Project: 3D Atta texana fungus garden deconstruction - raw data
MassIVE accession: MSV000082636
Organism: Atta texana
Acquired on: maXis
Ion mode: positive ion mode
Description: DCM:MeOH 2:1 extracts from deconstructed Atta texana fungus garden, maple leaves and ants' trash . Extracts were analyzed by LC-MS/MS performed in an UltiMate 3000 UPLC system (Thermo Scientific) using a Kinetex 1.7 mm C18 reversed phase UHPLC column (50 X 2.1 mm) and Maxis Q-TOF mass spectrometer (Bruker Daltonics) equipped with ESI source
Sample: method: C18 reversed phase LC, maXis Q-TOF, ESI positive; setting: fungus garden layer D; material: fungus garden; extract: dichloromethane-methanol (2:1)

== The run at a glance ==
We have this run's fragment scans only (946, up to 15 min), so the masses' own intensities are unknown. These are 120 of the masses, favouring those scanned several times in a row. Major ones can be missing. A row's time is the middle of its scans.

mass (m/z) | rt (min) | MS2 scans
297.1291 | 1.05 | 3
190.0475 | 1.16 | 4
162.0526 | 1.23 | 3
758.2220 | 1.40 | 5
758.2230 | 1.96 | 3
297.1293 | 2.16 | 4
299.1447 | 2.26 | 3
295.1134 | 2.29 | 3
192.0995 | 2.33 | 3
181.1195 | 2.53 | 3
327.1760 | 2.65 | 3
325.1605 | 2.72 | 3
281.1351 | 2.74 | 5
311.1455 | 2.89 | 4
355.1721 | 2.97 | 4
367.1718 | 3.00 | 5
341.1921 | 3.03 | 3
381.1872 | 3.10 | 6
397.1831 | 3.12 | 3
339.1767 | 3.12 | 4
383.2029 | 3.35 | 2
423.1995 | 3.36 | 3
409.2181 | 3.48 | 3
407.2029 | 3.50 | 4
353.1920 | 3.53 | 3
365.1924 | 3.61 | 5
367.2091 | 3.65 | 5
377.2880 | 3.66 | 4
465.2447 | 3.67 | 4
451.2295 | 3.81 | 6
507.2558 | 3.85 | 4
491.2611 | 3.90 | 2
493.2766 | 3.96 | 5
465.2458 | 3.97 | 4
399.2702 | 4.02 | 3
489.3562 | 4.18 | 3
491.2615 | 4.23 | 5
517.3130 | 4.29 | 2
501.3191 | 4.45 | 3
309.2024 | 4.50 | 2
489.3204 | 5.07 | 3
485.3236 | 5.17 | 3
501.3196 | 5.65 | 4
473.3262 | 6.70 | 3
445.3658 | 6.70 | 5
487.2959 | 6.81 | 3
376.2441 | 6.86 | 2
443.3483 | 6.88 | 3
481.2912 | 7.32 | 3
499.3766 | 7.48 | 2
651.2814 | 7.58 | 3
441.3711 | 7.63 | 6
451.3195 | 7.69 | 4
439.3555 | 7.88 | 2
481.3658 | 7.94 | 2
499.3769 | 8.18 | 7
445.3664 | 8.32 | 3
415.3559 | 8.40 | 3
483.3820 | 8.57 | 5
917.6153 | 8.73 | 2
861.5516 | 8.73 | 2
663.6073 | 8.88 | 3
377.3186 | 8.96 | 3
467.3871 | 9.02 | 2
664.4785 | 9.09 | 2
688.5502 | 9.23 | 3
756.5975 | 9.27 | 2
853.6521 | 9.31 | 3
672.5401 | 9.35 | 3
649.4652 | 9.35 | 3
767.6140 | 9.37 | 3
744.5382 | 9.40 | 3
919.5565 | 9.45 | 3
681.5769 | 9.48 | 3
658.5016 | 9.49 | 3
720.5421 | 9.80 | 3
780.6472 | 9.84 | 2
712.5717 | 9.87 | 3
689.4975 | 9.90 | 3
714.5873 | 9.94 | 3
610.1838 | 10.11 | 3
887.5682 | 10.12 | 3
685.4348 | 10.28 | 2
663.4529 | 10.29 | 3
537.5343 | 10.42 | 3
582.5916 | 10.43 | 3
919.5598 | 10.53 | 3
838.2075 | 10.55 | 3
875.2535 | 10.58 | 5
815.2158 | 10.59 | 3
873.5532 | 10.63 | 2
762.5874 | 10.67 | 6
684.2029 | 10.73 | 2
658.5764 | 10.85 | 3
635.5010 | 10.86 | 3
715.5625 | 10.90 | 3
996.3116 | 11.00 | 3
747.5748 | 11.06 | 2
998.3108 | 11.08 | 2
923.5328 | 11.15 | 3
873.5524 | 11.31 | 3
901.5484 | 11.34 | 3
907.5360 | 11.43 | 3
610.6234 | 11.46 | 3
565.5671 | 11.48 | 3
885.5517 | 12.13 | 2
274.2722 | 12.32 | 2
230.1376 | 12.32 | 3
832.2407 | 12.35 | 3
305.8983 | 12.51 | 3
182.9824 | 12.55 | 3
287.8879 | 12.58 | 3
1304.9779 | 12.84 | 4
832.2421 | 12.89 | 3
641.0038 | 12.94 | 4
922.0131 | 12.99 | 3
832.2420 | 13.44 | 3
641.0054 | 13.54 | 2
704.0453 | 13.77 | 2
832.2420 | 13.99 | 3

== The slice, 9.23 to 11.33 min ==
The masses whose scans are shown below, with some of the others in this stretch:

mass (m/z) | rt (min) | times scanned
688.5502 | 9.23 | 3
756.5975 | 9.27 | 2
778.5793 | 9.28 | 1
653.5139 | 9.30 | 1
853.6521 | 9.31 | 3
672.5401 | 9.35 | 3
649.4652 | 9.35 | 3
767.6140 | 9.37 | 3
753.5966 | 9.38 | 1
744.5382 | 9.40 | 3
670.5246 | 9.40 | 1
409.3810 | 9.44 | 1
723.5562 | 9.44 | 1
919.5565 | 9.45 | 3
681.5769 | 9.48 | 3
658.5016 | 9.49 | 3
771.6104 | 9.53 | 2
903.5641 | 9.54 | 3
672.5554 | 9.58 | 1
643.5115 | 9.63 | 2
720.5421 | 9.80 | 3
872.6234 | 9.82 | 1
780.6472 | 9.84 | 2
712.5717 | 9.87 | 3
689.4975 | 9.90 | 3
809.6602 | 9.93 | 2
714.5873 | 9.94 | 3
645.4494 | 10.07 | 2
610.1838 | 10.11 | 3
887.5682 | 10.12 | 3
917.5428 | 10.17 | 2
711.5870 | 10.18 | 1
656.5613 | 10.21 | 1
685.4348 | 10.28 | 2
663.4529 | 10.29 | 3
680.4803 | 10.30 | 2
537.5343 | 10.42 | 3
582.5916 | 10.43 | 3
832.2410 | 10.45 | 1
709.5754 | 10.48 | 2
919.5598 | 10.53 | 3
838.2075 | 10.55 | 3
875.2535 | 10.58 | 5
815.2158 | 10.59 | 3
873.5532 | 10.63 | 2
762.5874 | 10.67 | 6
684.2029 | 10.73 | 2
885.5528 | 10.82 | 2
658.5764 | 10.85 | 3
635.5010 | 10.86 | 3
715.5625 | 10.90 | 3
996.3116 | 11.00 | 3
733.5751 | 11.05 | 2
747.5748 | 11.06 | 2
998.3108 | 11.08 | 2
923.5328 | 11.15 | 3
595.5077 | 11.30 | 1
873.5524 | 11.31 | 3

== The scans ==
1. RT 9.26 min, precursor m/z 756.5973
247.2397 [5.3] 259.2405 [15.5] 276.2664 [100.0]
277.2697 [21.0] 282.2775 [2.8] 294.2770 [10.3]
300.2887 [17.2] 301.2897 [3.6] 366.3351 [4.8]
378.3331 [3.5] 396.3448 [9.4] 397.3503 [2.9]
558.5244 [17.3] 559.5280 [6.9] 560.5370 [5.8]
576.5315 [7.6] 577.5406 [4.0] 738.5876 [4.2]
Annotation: Ion formula C43H82NO9+; adduct and structure open.

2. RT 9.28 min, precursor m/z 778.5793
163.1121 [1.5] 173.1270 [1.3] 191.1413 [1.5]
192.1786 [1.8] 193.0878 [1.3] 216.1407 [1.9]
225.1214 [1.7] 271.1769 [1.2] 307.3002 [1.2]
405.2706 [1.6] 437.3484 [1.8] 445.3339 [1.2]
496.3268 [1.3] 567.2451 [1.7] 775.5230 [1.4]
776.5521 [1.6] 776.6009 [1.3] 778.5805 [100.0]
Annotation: Best ion formula, uncertain: C43H81NNaO9+. A better scan would help confirm this.

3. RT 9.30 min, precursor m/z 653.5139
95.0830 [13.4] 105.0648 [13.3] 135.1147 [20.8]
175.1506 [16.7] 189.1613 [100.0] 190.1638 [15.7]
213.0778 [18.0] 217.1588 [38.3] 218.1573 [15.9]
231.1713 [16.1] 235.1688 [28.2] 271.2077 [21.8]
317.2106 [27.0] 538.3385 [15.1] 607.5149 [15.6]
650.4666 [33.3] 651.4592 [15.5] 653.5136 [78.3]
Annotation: Best ion formula, uncertain: C42H69O5+. Much of the strong signal is not assigned to this ion.

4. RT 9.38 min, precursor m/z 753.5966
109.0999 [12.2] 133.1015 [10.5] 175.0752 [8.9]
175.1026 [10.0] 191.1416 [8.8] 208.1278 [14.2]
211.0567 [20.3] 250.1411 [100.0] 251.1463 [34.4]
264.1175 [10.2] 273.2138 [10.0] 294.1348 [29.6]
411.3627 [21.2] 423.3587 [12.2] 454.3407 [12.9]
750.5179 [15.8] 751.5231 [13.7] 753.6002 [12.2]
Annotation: Tentatively the lipid HexCer 37:4;O2 (C43H77NO8, [M+NH4]+). A better scan would help confirm this.
Peak assignments: 753.6002 C43H81N2O8+ (precursor) | 454.3407 C25H46N2O5+• | 423.3587 C25H47N2O3+ | 411.3627 C29H47O+ | 294.1348 C15H20NO5+ | 211.0567 C5H11N2O7+ | 175.0752 C11H11O2+ | 133.1015 C10H13+

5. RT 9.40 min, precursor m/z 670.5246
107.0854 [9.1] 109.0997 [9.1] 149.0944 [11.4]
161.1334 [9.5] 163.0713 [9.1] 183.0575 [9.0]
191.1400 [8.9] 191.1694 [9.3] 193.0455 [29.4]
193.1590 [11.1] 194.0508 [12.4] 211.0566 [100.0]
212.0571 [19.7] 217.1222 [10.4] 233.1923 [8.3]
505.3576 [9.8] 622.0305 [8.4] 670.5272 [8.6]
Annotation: Best ion formula, uncertain: C38H72NO8+. A better scan would help confirm this. Much of the strong signal is not assigned to this ion.

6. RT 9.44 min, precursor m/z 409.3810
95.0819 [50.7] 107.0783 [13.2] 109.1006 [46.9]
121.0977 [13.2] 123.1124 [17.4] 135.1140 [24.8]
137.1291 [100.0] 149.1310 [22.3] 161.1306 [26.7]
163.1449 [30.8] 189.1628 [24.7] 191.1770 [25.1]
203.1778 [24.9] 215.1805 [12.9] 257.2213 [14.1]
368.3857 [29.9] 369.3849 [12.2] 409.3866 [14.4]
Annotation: Best ion formula, uncertain: C30H49+. Much of the strong signal is not assigned to this ion.

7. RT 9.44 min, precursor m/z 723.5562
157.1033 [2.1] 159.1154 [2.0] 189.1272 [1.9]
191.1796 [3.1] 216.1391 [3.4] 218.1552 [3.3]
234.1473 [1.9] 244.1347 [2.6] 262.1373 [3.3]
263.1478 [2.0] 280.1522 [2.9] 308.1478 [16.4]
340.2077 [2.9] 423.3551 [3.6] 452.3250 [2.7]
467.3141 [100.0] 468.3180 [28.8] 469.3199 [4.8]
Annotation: Best ion formula, uncertain: C46H75O6+. A better scan would help confirm this.
Peak assignments: 467.3141 C30H43O4+

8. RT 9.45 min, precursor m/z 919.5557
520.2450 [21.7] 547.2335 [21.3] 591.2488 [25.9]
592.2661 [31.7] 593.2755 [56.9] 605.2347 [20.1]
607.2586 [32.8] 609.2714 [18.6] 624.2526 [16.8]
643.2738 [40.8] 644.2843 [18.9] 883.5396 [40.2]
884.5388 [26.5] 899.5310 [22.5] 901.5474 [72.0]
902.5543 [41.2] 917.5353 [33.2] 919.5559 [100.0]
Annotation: Likely formula C55H74N4O8 ([M+H]+, ion C55H75N4O8+).
Peak assignments: 919.5559 C55H75N4O8+ (precursor) | 902.5543 C55H74N4O7+• | 901.5474 C55H73N4O7+ loss of H2O | 883.5396 C55H71N4O6+ loss of 2 H2O | 643.2738 C35H39N4O8+ | 609.2714 C35H37N4O6+ | 607.2586 C37H37NO7+• | 593.2755 C35H37N4O5+ | 591.2488 C36H35N2O6+ | 520.2450 C29H34N3O6+

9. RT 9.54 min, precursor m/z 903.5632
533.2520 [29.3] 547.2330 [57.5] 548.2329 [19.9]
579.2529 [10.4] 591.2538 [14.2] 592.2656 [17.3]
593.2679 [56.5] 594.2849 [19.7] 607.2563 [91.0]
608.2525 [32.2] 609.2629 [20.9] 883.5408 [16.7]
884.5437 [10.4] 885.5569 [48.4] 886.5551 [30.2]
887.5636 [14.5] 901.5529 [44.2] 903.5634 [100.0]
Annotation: Likely formula C55H74N4O7 ([M+H]+, ion C55H75N4O7+). Likely class: Tetrapyrroles and derivatives.
Peak assignments: 903.5634 C55H75N4O7+ (precursor) | 886.5551 C55H74N4O6+• | 884.5437 C55H72N4O6+• | 608.2525 C36H36N2O7+• | 607.2563 C35H35N4O6+ | 594.2849 C37H40NO6+ | 592.2656 C35H36N4O5+• | 548.2329 C34H32N2O5+• | 547.2330 C33H31N4O4+

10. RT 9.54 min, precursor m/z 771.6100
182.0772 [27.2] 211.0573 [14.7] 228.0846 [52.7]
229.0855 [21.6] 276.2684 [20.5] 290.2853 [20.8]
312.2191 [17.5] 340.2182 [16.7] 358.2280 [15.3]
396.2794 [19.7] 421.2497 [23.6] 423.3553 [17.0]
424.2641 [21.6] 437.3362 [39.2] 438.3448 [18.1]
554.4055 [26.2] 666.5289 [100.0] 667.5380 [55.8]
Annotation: Tentatively the lipid HexCer 37:3;O3 (C43H79NO9, [M+NH4]+).
Peak assignments: 666.5289 C39H72NO7+ loss of C4H11NO2 | 554.4055 C31H56NO7+ | 438.3448 C25H46N2O4+• | 437.3362 C25H45N2O4+ | 396.2794 C30H36+• | 358.2280 C26H30O+• | 340.2182 C26H28+• | 312.2191 C20H28N2O+• | 290.2853 C20H36N+ | 276.2684 C19H34N+

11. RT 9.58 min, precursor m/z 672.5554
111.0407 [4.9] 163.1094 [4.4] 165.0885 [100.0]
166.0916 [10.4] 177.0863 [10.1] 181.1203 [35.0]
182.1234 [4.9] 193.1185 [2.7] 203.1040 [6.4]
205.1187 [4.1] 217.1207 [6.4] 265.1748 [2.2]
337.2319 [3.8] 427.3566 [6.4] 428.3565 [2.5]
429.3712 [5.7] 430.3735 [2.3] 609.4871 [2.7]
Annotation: Best ion formula, uncertain: C42H74NO5+. A better scan would help confirm this. Much of the strong signal is not assigned to this ion.

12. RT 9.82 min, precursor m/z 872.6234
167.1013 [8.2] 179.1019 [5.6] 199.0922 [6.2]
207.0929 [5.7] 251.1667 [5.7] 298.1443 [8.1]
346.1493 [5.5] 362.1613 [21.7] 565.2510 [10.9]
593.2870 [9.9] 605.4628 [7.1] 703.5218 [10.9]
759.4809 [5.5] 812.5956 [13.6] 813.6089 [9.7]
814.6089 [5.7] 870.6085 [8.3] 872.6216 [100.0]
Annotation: Unassigned.

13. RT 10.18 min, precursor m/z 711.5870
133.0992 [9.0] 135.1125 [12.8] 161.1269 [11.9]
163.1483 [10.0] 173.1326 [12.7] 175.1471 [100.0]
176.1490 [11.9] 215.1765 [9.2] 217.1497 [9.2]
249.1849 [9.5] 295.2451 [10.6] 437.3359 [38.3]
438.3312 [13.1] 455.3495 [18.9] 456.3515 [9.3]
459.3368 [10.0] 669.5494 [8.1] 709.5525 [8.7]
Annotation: Ion formula C46H79O5+; adduct and structure open. A better scan would help confirm this.
Peak assignments: 455.3495 C30H47O3+ | 249.1849 C16H25O2+ | 175.1471 C13H19+ | 173.1326 C13H17+ | 163.1483 C12H19+

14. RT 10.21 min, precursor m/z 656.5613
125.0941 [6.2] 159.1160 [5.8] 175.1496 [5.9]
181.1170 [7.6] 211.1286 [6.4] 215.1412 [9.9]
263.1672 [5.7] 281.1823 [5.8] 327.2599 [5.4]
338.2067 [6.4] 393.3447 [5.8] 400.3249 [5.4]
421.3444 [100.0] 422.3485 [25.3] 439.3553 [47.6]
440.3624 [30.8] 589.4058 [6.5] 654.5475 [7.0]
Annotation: Ion formula C42H74NO4+; adduct and structure open. A better scan would help confirm this. Much of the strong signal is not assigned to this ion.

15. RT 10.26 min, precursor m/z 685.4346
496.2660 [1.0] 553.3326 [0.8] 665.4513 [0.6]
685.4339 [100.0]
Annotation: Best ion formula, uncertain: C42H63NaO4P+. Another ion of the same compound would help confirm this.

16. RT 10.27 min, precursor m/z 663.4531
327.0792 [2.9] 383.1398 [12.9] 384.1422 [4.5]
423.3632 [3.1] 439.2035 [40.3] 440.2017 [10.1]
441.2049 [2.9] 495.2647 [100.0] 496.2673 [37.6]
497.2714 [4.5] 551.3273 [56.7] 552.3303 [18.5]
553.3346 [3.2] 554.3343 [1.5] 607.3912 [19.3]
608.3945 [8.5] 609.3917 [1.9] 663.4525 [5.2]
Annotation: C42H63O4P, seen as [M+H]+. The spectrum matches Tris(2,4-di-tert-butylphenyl)phosphate, CC(C)(C)c1ccc(OP(=O)(Oc2ccc(C(C)(C)C)cc2C(C)(C)C)Oc2ccc(C(C)(C)C)cc2C(C)(C)C)c(C(C)(C)C)c1 (MSI level 2). Class: Organic acids and derivatives / Organic phosphoric acids and derivatives.
Peak assignments: 663.4525 C42H64O4P+ (precursor) | 607.3912 C38H56O4P+ loss of C4H8 | 551.3273 C34H48O4P+ loss of C8H16 | 495.2647 C30H40O4P+ loss of C12H24 | 439.2035 C26H32O4P+ | 383.1398 C22H24O4P+

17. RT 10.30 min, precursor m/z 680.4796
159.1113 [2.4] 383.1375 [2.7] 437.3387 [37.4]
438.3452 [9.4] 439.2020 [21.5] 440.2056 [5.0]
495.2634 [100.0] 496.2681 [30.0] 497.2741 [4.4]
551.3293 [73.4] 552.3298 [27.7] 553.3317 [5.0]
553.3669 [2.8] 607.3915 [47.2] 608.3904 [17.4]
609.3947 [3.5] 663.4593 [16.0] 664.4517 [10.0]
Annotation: Elutes with scan 16, and the two masses fit one molecule, C42H63O4P, as [M+H]+ there and [M+NH4]+ here. [M+NH4]+ of C42H63O4P; best candidate, uncertain: Tris(2,4-di-tert-butylphenyl)phosphate, CC(C)(C)c1ccc(OP(=O)(Oc2ccc(C(C)(C)C)cc2C(C)(C)C)Oc2ccc(C(C)(C)C)cc2C(C)(C)C)c(C(C)(C)C)c1.
Structure candidates for C42H63O4P [M+NH4]+, most likely first: Tris(2,4-di-tert-butylphenyl)phosphate, CC(C)(C)c1ccc(OP(=O)(Oc2ccc(C(C)(C)C)cc2C(C)(C)C)Oc2ccc(C(C)(C)C)cc2C(C)(C)C)c(C(C)(C)C)c1 0.64 | tris(3,5-ditert-butylphenyl) phosphate, CC(C)(C)c1cc(OP(=O)(Oc2cc(C(C)(C)C)cc(C(C)(C)C)c2)Oc2cc(C(C)(C)C)cc(C(C)(C)C)c2)cc(C(C)(C)C)c1 0.09 | tris(2,5-ditert-butylphenyl) phosphate, CC(C)(C)c1ccc(C(C)(C)C)c(OP(=O)(Oc2cc(C(C)(C)C)ccc2C(C)(C)C)Oc2cc(C(C)(C)C)ccc2C(C)(C)C)c1 0.04 | not listed 0.23
Peak assignments: 664.4517 C41H63NO4P+ loss of CH4 | 607.3915 C38H56O4P+ loss of C4H11N | 551.3293 C34H48O4P+ loss of C8H19N | 495.2634 C30H40O4P+ loss of C12H27N | 439.2020 C26H32O4P+

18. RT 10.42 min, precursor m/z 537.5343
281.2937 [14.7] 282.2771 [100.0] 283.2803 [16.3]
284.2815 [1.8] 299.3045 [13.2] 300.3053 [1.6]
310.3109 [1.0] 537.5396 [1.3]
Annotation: Ion formula C34H69N2O2+; adduct and structure open. A better scan would help confirm this.

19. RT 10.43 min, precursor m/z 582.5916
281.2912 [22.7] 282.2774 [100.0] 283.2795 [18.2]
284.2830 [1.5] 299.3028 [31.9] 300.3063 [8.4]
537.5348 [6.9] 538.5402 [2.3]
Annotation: Likely N-[2-(hexadecanoylamino)ethyl]octadecanamide, CCCCCCCCCCCCCCCCCC(=O)NCCNC(=O)CCCCCCCCCCCCCCC or a close isomer (C36H72N2O2, [M+NH4]+).
Peak assignments: 537.5348 C34H69N2O2+ loss of C2H7N | 282.2774 C18H36NO+

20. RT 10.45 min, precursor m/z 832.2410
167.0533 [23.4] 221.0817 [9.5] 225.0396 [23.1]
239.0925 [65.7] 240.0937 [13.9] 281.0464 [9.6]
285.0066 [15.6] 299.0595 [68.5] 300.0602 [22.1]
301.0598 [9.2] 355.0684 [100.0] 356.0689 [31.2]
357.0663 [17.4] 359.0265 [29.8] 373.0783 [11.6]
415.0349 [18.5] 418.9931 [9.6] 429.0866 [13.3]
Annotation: Reads as siloxane background ion.

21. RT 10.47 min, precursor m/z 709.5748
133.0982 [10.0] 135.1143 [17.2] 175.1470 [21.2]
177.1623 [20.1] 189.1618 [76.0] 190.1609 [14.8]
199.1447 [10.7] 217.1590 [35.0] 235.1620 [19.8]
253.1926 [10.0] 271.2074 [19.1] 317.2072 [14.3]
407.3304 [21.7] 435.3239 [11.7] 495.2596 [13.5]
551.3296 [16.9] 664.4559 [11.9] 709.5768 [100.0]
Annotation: Best ion formula, uncertain: C46H77O5+. A better scan would help confirm this.

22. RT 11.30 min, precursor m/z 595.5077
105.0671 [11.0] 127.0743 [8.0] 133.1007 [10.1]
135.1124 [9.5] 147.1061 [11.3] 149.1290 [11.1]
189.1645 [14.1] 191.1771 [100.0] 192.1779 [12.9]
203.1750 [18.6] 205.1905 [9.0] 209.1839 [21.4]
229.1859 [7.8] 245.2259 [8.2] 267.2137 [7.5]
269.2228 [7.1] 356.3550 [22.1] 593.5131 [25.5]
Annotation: Best ion formula, uncertain: C40H67O3+. Much of the strong signal is not assigned to this ion.

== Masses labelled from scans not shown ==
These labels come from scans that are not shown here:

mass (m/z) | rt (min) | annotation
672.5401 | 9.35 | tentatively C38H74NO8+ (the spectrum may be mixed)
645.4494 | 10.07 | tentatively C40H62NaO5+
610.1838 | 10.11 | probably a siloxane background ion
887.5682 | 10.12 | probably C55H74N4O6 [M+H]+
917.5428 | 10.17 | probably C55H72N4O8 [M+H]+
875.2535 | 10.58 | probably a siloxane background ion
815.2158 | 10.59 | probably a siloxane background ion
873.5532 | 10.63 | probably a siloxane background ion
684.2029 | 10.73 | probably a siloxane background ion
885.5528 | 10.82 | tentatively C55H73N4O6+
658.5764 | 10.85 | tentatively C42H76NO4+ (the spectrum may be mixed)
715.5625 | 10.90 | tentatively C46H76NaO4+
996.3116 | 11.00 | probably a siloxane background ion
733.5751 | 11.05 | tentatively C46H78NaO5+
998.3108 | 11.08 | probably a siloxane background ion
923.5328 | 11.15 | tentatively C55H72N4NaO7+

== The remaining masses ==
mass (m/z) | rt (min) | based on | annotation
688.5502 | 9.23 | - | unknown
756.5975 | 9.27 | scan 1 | probably C43H82NO9+
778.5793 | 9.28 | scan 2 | tentatively C43H81NNaO9+
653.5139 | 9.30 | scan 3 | tentatively C42H69O5+ (the spectrum may be mixed)
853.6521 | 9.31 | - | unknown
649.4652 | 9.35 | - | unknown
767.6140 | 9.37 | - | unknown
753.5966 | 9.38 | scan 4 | tentatively HexCer 37:4;O2, C43H77NO8 [M+NH4]+
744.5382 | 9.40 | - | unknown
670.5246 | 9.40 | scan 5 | tentatively C38H72NO8+ (the spectrum may be mixed)
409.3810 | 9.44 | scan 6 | tentatively C30H49+ (the spectrum may be mixed)
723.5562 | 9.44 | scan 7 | tentatively C46H75O6+
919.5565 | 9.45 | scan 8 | probably C55H74N4O8 [M+H]+
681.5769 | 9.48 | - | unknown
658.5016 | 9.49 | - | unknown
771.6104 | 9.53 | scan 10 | tentatively HexCer 37:3;O3, C43H79NO9 [M+NH4]+
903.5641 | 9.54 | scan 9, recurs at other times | probably C55H74N4O7 [M+H]+ (perhaps background, or a peak's tail)
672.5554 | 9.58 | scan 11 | tentatively C42H74NO5+ (the spectrum may be mixed)
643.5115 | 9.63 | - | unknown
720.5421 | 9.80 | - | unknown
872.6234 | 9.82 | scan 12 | unknown
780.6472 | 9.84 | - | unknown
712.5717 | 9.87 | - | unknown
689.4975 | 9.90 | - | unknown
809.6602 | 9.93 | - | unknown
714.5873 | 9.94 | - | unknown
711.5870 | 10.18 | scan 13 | probably C46H79O5+
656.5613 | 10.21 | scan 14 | probably C42H74NO4+ (the spectrum may be mixed)
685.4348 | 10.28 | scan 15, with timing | probably [M+Na]+ of the molecule that gives 663.4529 (putatively Tris(2,4-di-tert-butylphenyl)phosphate), usually a lab contaminant
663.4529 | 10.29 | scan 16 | putatively Tris(2,4-di-tert-butylphenyl)phosphate, C42H63O4P [M+H]+, usually a lab contaminant
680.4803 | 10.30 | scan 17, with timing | probably [M+NH4]+ of the molecule that gives 663.4529 (putatively Tris(2,4-di-tert-butylphenyl)phosphate), usually a lab contaminant
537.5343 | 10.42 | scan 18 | probably C34H69N2O2+
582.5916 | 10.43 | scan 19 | likely N-[2-(hexadecanoylamino)ethyl]octadecanamide or an isomer, C36H72N2O2 [M+NH4]+, usually a lab contaminant
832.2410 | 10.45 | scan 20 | probably a siloxane background ion
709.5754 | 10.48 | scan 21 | tentatively C46H77O5+
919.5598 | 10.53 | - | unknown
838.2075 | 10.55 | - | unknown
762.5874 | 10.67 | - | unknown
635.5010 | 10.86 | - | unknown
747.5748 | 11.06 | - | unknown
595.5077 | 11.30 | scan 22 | tentatively C40H67O3+ (the spectrum may be mixed)
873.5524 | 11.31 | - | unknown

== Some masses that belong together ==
- At 10.29 min, 3 masses probably come from one molecule, putatively Tris(2,4-di-tert-butylphenyl)phosphate (C42H63O4P), usually a lab contaminant: 663.4529 [M+H]+, 685.4348 [M+Na]+ and 680.4803 [M+NH4]+.